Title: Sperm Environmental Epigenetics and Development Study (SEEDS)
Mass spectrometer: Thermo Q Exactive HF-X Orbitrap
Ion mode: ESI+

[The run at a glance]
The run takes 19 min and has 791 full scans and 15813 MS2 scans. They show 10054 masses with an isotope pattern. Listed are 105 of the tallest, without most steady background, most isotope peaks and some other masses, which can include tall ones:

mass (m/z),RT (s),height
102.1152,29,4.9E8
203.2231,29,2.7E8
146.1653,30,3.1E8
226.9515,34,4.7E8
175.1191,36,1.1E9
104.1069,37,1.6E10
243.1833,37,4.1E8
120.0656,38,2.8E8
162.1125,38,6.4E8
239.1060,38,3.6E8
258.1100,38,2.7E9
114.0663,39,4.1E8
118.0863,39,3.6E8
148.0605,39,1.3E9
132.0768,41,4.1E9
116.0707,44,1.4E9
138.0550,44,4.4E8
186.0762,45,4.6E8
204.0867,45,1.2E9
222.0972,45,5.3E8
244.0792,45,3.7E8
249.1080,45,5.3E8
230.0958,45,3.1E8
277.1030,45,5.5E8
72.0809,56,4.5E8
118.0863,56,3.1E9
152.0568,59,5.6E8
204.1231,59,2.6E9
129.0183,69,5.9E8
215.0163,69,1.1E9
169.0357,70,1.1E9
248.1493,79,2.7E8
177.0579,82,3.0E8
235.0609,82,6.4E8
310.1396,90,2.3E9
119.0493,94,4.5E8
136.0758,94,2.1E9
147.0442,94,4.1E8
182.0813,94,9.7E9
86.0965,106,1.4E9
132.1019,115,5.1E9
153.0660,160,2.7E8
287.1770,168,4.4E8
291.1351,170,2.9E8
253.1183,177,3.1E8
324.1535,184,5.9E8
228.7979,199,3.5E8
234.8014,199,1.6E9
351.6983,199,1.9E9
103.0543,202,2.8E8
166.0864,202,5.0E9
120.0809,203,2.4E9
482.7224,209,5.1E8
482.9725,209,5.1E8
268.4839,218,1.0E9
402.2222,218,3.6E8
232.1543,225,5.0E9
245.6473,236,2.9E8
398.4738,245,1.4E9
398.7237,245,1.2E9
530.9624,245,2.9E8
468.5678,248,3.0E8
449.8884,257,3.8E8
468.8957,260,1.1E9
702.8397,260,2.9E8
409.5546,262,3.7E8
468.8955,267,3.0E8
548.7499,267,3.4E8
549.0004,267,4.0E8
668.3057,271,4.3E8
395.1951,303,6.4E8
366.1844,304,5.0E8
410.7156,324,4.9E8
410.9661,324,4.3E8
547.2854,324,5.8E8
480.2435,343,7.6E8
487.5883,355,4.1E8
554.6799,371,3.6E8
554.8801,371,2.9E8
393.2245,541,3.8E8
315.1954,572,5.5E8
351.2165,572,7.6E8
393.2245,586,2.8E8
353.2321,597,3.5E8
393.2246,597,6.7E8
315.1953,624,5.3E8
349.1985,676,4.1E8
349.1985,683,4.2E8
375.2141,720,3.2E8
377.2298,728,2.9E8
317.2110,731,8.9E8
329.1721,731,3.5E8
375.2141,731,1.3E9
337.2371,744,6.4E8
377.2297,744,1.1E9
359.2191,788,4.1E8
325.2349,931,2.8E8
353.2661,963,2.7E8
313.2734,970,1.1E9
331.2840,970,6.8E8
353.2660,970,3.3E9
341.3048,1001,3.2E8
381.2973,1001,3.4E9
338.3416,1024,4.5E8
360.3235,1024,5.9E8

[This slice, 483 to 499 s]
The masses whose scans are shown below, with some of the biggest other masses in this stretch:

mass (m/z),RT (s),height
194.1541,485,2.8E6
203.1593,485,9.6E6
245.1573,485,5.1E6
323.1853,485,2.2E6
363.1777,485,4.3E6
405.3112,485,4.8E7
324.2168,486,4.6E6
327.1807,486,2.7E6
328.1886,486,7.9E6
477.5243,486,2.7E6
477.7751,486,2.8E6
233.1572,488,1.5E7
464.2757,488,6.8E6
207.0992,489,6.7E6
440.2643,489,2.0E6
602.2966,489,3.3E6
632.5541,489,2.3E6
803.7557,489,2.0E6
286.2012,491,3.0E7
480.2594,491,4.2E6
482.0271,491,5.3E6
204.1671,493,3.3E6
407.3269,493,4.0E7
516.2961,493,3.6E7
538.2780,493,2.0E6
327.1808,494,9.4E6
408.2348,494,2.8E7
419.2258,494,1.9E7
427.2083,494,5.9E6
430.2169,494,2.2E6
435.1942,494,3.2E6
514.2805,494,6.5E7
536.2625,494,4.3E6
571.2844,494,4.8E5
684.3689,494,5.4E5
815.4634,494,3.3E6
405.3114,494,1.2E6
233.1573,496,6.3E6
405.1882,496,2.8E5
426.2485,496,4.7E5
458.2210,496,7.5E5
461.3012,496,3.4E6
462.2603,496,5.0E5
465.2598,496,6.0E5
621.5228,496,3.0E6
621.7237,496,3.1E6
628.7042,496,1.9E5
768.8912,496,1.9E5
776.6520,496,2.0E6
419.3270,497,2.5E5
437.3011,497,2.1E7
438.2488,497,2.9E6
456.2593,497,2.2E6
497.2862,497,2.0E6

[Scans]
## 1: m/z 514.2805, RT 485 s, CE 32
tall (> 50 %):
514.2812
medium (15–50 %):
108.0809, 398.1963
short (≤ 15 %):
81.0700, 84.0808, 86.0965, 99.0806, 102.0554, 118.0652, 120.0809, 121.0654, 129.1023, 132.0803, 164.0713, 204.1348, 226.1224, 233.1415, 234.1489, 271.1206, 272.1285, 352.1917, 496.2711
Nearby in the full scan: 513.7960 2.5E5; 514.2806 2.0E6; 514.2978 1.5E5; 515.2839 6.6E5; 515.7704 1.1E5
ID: Ion formula probably C29H40NO7+. Confidence 0.81.
Peak assignments: 514.2812 C29H40NO7+ (precursor) | 496.2711 C29H38NO6+ (loss of H2O) | 398.1963 C23H28NO5+ | 352.1917 C22H26NO3+ | 272.1285 C16H18NO3+ | 234.1489 C14H20NO2+ | 226.1224 C15H16NO+ | 164.0713 C9H10NO2+ | 132.0803 C9H10N+ | 121.0654 C8H9O+ | 120.0809 C8H10N+ | 118.0652 C8H8N+ | 108.0809 C7H10N+ | 102.0554 C4H8NO2+ | 99.0806 C6H11O+ | 86.0965 C5H12N+ | 84.0808 C5H10N+ | 81.0700 C6H9+

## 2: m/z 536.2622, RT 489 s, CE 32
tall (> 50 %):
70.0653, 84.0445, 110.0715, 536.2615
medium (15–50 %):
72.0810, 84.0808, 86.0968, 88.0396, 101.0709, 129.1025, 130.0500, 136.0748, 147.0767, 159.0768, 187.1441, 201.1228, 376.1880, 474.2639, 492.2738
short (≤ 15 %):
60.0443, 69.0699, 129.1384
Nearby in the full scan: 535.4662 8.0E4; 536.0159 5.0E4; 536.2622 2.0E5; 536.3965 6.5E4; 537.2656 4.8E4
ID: Ion formula probably C29H39NNaO7+. Another ion of the same compound would help confirm this. Confidence 0.75. The spectrum may be mixed.
Peak assignments: 536.2615 C29H39NNaO7+ (precursor) | 492.2738 C28H39NNaO5+ (loss of CO2) | 376.1880 C22H27NNaO3+ | 130.0500 C5H8NO3+ | 88.0396 C3H6NO2+ | 86.0968 C5H12N+ | 84.0808 C5H10N+ | 84.0445 C4H6NO+ | 72.0810 C4H10N+ | 70.0653 C4H8N+ | 69.0699 C5H9+ | 60.0443 C2H6NO+

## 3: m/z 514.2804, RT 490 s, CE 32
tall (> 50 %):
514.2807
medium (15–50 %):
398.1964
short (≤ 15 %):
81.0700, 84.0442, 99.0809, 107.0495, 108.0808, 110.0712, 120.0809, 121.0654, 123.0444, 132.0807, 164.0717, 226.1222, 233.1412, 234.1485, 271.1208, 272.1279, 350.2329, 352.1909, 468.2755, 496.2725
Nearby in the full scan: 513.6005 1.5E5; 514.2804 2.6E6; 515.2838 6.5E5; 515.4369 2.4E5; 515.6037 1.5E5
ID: Ion formula probably C29H40NO7+. Confidence 0.81.
Peak assignments: 514.2807 C29H40NO7+ (precursor) | 468.2755 C28H38NO5+ (loss of CH2O2) | 398.1964 C23H28NO5+ | 352.1909 C22H26NO3+ | 350.2329 C20H32NO4+ | 272.1279 C16H18NO3+ | 271.1208 C16H17NO3+• | 234.1485 C14H20NO2+ | 233.1412 C14H19NO2+• | 226.1222 C15H16NO+ | 164.0717 C9H10NO2+ | 132.0807 C9H10N+ | 123.0444 C7H7O2+ | 121.0654 C8H9O+ | 120.0809 C8H10N+ | 108.0808 C7H10N+ | 107.0495 C7H7O+ | 99.0809 C6H11O+ | 84.0442 C4H6NO+ | 81.0700 C6H9+

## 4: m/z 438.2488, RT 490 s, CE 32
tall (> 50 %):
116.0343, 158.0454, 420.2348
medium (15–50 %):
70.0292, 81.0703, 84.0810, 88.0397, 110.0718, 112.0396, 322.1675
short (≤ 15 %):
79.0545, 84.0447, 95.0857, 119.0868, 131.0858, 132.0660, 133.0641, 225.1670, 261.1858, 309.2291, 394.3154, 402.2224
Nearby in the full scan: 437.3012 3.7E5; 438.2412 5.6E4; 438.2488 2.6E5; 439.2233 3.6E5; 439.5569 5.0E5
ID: Ion formula probably C23H36NO7+. A better scan would help confirm this. Confidence 0.73. The spectrum may be mixed.
Peak assignments: 309.2291 C18H31NO3+• | 261.1858 C17H25O2+ | 158.0454 C6H8NO4+ | 133.0641 C9H9O+ | 132.0660 C5H10NO3+ | 131.0858 C10H11+ | 116.0343 C4H6NO3+ | 112.0396 C5H6NO2+ | 95.0857 C7H11+ | 88.0397 C3H6NO2+ | 84.0810 C5H10N+ | 84.0447 C4H6NO+ | 81.0703 C6H9+ | 79.0545 C6H7+ | 70.0292 C3H4NO+

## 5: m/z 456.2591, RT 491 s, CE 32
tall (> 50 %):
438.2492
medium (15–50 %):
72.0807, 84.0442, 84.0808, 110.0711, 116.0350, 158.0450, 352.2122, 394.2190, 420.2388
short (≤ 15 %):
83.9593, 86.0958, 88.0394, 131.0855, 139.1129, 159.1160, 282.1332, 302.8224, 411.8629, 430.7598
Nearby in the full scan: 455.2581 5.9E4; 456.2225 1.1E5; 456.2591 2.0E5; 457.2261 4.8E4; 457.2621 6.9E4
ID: Ion formula probably C23H38NO8+. Confidence 0.73.
Peak assignments: 438.2492 C23H36NO7+ (loss of H2O) | 420.2388 C23H34NO6+ (loss of 2 H2O) | 352.2122 C19H30NO5+ | 282.1332 C14H20NO5+ | 159.1160 C12H15+ | 158.0450 C6H8NO4+ | 131.0855 C10H11+ | 116.0350 C4H6NO3+ | 88.0394 C3H6NO2+ | 86.0958 C5H12N+ | 84.0808 C5H10N+ | 84.0442 C4H6NO+ | 72.0807 C4H10N+
Candidates for C23H37NO8 [M+H]+, with the chance of each: 0.24 CCN1CC2(COC)C(O)CC(O)C34C5CC6C(OC)CC(O)(C5C6O)C(O)(C(O)C23)C14 | 0.76 other

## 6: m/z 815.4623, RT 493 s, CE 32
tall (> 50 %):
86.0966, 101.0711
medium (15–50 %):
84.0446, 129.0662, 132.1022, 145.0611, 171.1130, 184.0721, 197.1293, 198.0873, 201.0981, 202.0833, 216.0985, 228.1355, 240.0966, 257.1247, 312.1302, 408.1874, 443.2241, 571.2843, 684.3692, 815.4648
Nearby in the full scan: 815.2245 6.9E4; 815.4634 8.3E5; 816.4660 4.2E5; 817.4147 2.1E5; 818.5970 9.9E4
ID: Ion C35H63N10O12+, likely [M+H]+ of C35H62N10O12; structure open. Confidence 0.92.
Peak assignments: 815.4648 C35H63N10O12+ (precursor) | 571.2843 C23H39N8O9+ | 257.1247 C10H17N4O4+ | 240.0966 C8H12N6O3+• | 216.0985 C8H14N3O4+ | 201.0981 C7H13N4O3+ | 198.0873 C8H12N3O3+ | 197.1293 C10H17N2O2+ | 171.1130 C8H15N2O2+ | 145.0611 C5H9N2O3+ | 132.1022 C6H14NO2+ | 129.0662 C5H9N2O2+ | 101.0711 C4H9N2O+ | 86.0966 C5H12N+ | 84.0446 C4H6NO+

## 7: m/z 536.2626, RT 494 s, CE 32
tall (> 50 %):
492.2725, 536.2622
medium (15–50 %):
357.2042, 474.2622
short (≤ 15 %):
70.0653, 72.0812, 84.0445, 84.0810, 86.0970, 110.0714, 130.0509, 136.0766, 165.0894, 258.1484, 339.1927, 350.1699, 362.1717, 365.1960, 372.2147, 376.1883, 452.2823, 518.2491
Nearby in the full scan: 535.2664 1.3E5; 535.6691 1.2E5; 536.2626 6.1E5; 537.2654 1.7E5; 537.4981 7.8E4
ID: Ion C29H39NNaO7+, likely [M+Na]+ of C29H39NO7; structure open. Confidence 0.86.
Peak assignments: 536.2622 C29H39NNaO7+ (precursor) | 492.2725 C28H39NNaO5+ (loss of CO2) | 474.2622 C28H37NNaO4+ (loss of CH2O3) | 357.2042 C20H30NaO4+ | 339.1927 C20H28NaO3+ | 86.0970 C5H12N+ | 84.0445 C4H6NO+ | 72.0812 C4H10N+ | 70.0653 C4H8N+

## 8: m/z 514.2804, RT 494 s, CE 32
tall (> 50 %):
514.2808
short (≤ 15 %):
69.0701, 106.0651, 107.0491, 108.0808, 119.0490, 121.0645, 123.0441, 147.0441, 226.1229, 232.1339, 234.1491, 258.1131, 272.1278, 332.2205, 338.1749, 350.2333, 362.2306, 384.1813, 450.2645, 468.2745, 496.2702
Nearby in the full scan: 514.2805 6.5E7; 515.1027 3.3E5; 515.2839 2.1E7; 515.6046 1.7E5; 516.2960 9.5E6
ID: Appears at about the same time as scan 7, and together they fit one molecule, C29H39NO7, as [M+Na]+ there and [M+H]+ here. The ion is then C29H40NO7+.
Peak assignments: 514.2808 C29H40NO7+ (precursor) | 496.2702 C29H38NO6+ (loss of H2O) | 468.2745 C28H38NO5+ (loss of CH2O2) | 450.2645 C28H36NO4+ (loss of CH2O2 + H2O) | 384.1813 C22H26NO5+ | 350.2333 C20H32NO4+ | 338.1749 C21H24NO3+ | 272.1278 C16H18NO3+ | 258.1131 C15H16NO3+ | 234.1491 C14H20NO2+ | 232.1339 C14H18NO2+ | 226.1229 C15H16NO+ | 147.0441 C9H7O2+ | 123.0441 C7H7O2+ | 121.0645 C8H9O+ | 119.0490 C8H7O+ | 108.0808 C7H10N+ | 107.0491 C7H7O+ | 106.0651 C7H8N+ | 69.0701 C5H9+

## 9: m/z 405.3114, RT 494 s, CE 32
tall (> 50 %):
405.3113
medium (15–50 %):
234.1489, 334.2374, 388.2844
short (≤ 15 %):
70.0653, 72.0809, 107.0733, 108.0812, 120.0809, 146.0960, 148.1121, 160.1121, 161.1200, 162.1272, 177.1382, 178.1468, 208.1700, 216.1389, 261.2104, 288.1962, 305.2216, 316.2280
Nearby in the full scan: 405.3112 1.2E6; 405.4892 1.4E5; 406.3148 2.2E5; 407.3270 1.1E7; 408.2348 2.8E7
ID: Ion formula C24H41N2O3+; adduct and structure open. Confidence 0.96.
Peak assignments: 405.3113 C24H41N2O3+ (precursor) | 388.2844 C24H38NO3+ (loss of NH3) | 334.2374 C20H32NO3+ (loss of C4H9N) | 316.2280 C20H30NO2+ (loss of C4H11NO) | 305.2216 C18H29N2O2+ | 288.1962 C18H26NO2+ | 234.1489 C14H20NO2+ | 216.1389 C14H18NO+ | 208.1700 C13H22NO+ | 177.1382 C11H17N2+ | 162.1272 C11H16N+ | 161.1200 C11H15N+• | 160.1121 C11H14N+ | 148.1121 C10H14N+ | 146.0960 C10H12N+ | 120.0809 C8H10N+ | 108.0812 C7H10N+ | 107.0733 C7H9N+• | 72.0809 C4H10N+ | 70.0653 C4H8N+

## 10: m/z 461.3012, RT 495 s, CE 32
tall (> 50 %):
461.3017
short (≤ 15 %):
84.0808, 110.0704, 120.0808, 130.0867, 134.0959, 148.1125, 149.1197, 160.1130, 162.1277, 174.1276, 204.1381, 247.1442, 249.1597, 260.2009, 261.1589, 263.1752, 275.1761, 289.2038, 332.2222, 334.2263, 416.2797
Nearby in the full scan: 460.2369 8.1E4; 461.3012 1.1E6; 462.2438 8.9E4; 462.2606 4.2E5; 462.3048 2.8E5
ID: Ion formula probably C26H41N2O5+. Confidence 0.82.
Peak assignments: 461.3017 C26H41N2O5+ (precursor) | 416.2797 C25H38NO4+ (loss of CH3NO) | 334.2263 C19H30N2O3+• | 332.2222 C20H30NO3+ | 275.1761 C16H23N2O2+ | 263.1752 C15H23N2O2+ | 260.2009 C17H26NO+ | 249.1597 C14H21N2O2+ | 247.1442 C14H19N2O2+ | 204.1381 C13H18NO+ | 174.1276 C12H16N+ | 162.1277 C11H16N+ | 160.1130 C11H14N+ | 149.1197 C10H15N+• | 148.1125 C10H14N+ | 134.0959 C9H12N+ | 130.0867 C6H12NO2+ | 120.0808 C8H10N+ | 84.0808 C5H10N+

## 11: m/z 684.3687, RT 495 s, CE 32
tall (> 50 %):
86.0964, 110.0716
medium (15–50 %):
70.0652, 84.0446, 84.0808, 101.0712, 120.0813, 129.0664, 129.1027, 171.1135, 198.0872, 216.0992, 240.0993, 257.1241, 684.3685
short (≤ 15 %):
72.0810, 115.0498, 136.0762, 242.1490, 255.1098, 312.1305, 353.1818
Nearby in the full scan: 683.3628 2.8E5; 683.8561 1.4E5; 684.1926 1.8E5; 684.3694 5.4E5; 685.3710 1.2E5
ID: Comes out with scan 6, which has this ion among its fragments, so it may be a piece broken off in the ion source. Going by this scan only: Small ions: 171.1135 C8H15N2O2+, 136.0762 C8H10NO+, 129.1027 C6H13N2O+, 129.0664 C5H9N2O2+, 120.0813 C8H10N+, 115.0498 C4H7N2O2+, 110.0716 C5H8N3+, 101.0712 C4H9N2O+, 86.0964 C5H12N+, 84.0808 C5H10N+, 84.0446 C4H6NO+, 72.0810 C4H10N+, 70.0652 C4H8N+. Often a marker: 120.0813 (phenylalanine immonium), 110.0716 (histidine immonium), 86.0964 (leucine or isoleucine immonium); isomers are possible.

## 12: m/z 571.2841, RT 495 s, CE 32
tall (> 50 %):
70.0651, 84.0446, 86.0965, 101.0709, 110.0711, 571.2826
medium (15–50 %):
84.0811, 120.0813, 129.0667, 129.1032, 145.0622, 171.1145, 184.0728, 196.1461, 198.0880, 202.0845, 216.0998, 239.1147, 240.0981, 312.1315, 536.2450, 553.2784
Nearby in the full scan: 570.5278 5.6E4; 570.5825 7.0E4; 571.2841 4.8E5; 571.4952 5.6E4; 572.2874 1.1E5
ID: Appears at about the same time as scan 6, which has this ion among its fragments, so it may be a piece broken off in the ion source. From this scan alone: Ion C23H39N8O9+, likely [M+H]+ of C23H38N8O9; structure open. Confidence 0.92.
Peak assignments: 571.2826 C23H39N8O9+ (precursor) | 536.2450 C23H34N7O8+ (loss of H2O + NH3) | 312.1315 C12H18N5O5+ | 240.0981 C10H14N3O4+ | 239.1147 C10H15N4O3+ | 216.0998 C9H10N7+ | 202.0845 C8H8N7+ | 198.0880 C8H12N3O3+ | 129.1032 C6H13N2O+ | 129.0667 C5H9N2O2+ | 120.0813 C8H10N+ | 110.0711 C5H8N3+ | 101.0709 C4H9N2O+ | 86.0965 C5H12N+ | 84.0811 C5H10N+ | 84.0446 C4H6NO+ | 70.0651 C4H8N+

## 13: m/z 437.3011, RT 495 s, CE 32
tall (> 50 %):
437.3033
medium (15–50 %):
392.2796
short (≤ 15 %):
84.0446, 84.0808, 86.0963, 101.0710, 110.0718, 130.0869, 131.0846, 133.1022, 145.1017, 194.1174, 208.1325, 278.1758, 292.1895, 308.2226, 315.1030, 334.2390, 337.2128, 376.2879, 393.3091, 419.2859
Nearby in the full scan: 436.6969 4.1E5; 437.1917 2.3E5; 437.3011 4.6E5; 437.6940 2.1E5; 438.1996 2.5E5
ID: Ion formula probably C24H41N2O5+. A better scan would help confirm this. Confidence 0.79. The spectrum may be mixed.
Peak assignments: 437.3033 C24H41N2O5+ (precursor) | 392.2796 C23H38NO4+ (loss of CH3NO) | 337.2128 C18H29N2O4+ | 308.2226 C18H30NO3+ | 208.1325 C12H18NO2+ | 145.1017 C11H13+ | 133.1022 C10H13+ | 101.0710 C4H9N2O+ | 86.0963 C5H12N+ | 84.0808 C5H10N+ | 84.0446 C4H6NO+

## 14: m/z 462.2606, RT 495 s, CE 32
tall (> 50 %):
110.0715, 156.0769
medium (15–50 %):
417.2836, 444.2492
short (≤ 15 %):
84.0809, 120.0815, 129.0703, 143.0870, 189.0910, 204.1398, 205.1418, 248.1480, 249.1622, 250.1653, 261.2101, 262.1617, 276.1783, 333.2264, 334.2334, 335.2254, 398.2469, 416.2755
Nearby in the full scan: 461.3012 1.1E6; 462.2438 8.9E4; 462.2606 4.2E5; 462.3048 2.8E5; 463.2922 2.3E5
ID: Ion formula probably C24H36N3O6+. A better scan would help confirm this. Confidence 0.81. The spectrum may be mixed.
Peak assignments: 444.2492 C24H34N3O5+ (loss of H2O) | 250.1653 C11H24NO5+ | 189.0910 C12H13O2+ | 156.0769 C6H10N3O2+ | 129.0703 C10H9+ | 120.0815 C8H10N+ | 110.0715 C5H8N3+ | 84.0809 C5H10N+

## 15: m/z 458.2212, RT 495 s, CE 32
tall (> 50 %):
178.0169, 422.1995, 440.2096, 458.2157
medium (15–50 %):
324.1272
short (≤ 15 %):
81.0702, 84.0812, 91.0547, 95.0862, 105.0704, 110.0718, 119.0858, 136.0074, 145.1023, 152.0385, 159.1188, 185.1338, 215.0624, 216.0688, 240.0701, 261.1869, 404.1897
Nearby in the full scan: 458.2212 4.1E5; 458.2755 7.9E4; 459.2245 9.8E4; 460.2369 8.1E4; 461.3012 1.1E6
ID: Mass differences fit 2 H2O to 422.1995. Small ions: 119.0858 C9H11+, 110.0718 C5H8N3+, 105.0704 C8H9+, 95.0862 C7H11+, 84.0812 C5H10N+, 81.0702 C6H9+.

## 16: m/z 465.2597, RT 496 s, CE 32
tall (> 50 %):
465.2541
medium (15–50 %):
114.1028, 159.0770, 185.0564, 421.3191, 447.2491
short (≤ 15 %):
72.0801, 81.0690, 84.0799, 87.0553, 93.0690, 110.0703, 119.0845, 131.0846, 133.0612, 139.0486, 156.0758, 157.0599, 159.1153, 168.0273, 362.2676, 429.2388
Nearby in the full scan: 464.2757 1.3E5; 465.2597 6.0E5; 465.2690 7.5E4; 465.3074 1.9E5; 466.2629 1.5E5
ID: Mass differences fit H2O to 447.2491, 2 H2O to 429.2388. Small ions: 159.0770 C6H11N2O3+, 114.1028 C5H12N3+, 87.0553 C3H7N2O+.

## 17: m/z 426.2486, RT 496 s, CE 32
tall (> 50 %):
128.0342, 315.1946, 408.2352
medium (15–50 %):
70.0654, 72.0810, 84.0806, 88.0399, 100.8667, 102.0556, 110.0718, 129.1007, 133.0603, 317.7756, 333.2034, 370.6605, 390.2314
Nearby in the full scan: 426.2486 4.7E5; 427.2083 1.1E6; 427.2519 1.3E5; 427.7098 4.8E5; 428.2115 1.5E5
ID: Ion formula C22H36NO7+; adduct and structure open. A better scan would help confirm this.

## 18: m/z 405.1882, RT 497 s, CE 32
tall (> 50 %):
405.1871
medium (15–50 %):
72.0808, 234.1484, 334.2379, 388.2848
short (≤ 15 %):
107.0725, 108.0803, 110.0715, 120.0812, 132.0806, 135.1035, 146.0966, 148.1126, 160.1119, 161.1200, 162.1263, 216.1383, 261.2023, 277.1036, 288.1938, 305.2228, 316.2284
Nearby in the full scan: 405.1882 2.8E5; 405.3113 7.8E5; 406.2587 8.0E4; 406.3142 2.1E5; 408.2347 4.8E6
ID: Ion formula probably C20H30NaO7+. A better scan would help confirm this. The spectrum may be mixed.

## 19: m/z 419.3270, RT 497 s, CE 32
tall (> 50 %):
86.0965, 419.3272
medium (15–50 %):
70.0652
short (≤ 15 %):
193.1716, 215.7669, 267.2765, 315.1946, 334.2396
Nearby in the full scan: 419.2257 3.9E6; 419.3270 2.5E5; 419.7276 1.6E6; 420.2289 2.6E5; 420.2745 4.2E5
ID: Ion formula C25H43N2O3+; adduct and structure open. Confidence 0.92.
Peak assignments: 419.3272 C25H43N2O3+ (precursor) | 86.0965 C5H12N+ | 70.0652 C4H8N+

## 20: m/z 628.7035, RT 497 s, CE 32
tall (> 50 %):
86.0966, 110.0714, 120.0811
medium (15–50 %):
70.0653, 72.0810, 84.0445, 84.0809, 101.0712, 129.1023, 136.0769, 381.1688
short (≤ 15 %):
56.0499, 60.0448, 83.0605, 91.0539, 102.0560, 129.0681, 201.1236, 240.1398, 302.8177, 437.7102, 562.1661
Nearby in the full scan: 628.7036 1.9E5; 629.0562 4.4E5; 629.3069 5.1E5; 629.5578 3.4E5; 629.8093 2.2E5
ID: Small ions: 129.1023 C6H13N2O+, 120.0811 C8H10N+, 110.0714 C5H8N3+, 101.0712 C4H9N2O+, 91.0539 C7H7+, 86.0966 C5H12N+, 84.0809 C5H10N+, 84.0445 C4H6NO+, 83.0605 C4H7N2+, 72.0810 C4H10N+, 70.0653 C4H8N+, 60.0448 C2H6NO+, 56.0499 C3H6N+. Often a marker: 120.0811 (phenylalanine immonium), 110.0714 (histidine immonium), 86.0966 (leucine or isoleucine immonium); isomers are possible. The spectrum may be mixed.

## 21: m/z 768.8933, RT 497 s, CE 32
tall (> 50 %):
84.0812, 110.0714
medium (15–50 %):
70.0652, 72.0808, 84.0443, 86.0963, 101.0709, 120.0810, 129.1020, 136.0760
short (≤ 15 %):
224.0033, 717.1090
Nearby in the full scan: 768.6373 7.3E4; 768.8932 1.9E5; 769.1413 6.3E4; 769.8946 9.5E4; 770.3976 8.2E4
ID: Small ions: 136.0760 C8H10NO+, 129.1020 C6H13N2O+, 120.0810 C8H10N+, 110.0714 C5H8N3+, 101.0709 C4H9N2O+, 86.0963 C5H12N+, 84.0812 C5H10N+, 84.0443 C4H6NO+, 72.0808 C4H10N+, 70.0652 C4H8N+. Often a marker: 136.0760 (tyrosine immonium), 120.0810 (phenylalanine immonium), 110.0714 (histidine immonium); isomers are possible.

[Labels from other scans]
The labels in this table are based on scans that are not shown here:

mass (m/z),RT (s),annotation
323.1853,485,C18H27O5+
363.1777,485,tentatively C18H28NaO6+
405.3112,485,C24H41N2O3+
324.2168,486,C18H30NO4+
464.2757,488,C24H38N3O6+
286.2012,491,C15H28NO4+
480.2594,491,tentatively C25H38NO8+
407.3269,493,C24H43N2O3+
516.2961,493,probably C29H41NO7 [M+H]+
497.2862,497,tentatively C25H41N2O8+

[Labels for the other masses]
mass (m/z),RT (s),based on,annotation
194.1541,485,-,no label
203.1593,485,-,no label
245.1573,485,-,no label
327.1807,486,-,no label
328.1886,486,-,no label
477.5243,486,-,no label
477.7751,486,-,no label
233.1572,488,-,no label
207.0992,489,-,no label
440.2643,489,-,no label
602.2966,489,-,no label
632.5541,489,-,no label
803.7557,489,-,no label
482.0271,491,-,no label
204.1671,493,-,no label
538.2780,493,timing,probably [M+Na]+ of the molecule that gives 516.2961 (C29H41NO7)
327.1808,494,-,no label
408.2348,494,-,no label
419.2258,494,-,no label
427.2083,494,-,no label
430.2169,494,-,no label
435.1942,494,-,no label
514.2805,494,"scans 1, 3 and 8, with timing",probably [M+H]+ of the molecule that gives 536.2625 (C29H39NO7)
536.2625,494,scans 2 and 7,probably C29H39NO7 [M+Na]+
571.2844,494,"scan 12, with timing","C23H39N8O9+, probably an in-source fragment of the molecule that gives 815.4634 (C35H62N10O12)"
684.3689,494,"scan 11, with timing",probably an in-source fragment of the molecule that gives 815.4634 (C35H62N10O12)
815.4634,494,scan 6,probably C35H62N10O12 [M+H]+
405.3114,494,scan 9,C24H41N2O3+
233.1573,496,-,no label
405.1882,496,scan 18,tentatively C20H30NaO7+ (the spectrum may be mixed)
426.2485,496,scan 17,probably C22H36NO7+
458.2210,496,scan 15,no label
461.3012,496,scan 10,tentatively C26H41N2O5+
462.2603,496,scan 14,tentatively C24H36N3O6+ (the spectrum may be mixed)
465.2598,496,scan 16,no label
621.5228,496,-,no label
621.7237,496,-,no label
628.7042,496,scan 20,no label
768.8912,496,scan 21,no label
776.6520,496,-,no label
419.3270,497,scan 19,C25H43N2O3+
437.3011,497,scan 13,tentatively C24H41N2O5+ (the spectrum may be mixed)
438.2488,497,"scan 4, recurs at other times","tentatively C23H36NO7+ (the spectrum may be mixed) (perhaps background, or a peak's tail)"
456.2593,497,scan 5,tentatively C23H38NO8+

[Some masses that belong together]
- At 493 s, 2 masses probably come from one molecule, C29H41NO7: 516.2961 [M+H]+ and 538.2780 [M+Na]+.
- At 494 s, 2 masses probably come from one molecule, C29H39NO7: 536.2625 [M+Na]+ and 514.2805 [M+H]+.
- At 494 s, 3 masses probably come from one molecule, C35H62N10O12: 815.4634 [M+H]+, 571.2844 fragment and 684.3689 fragment.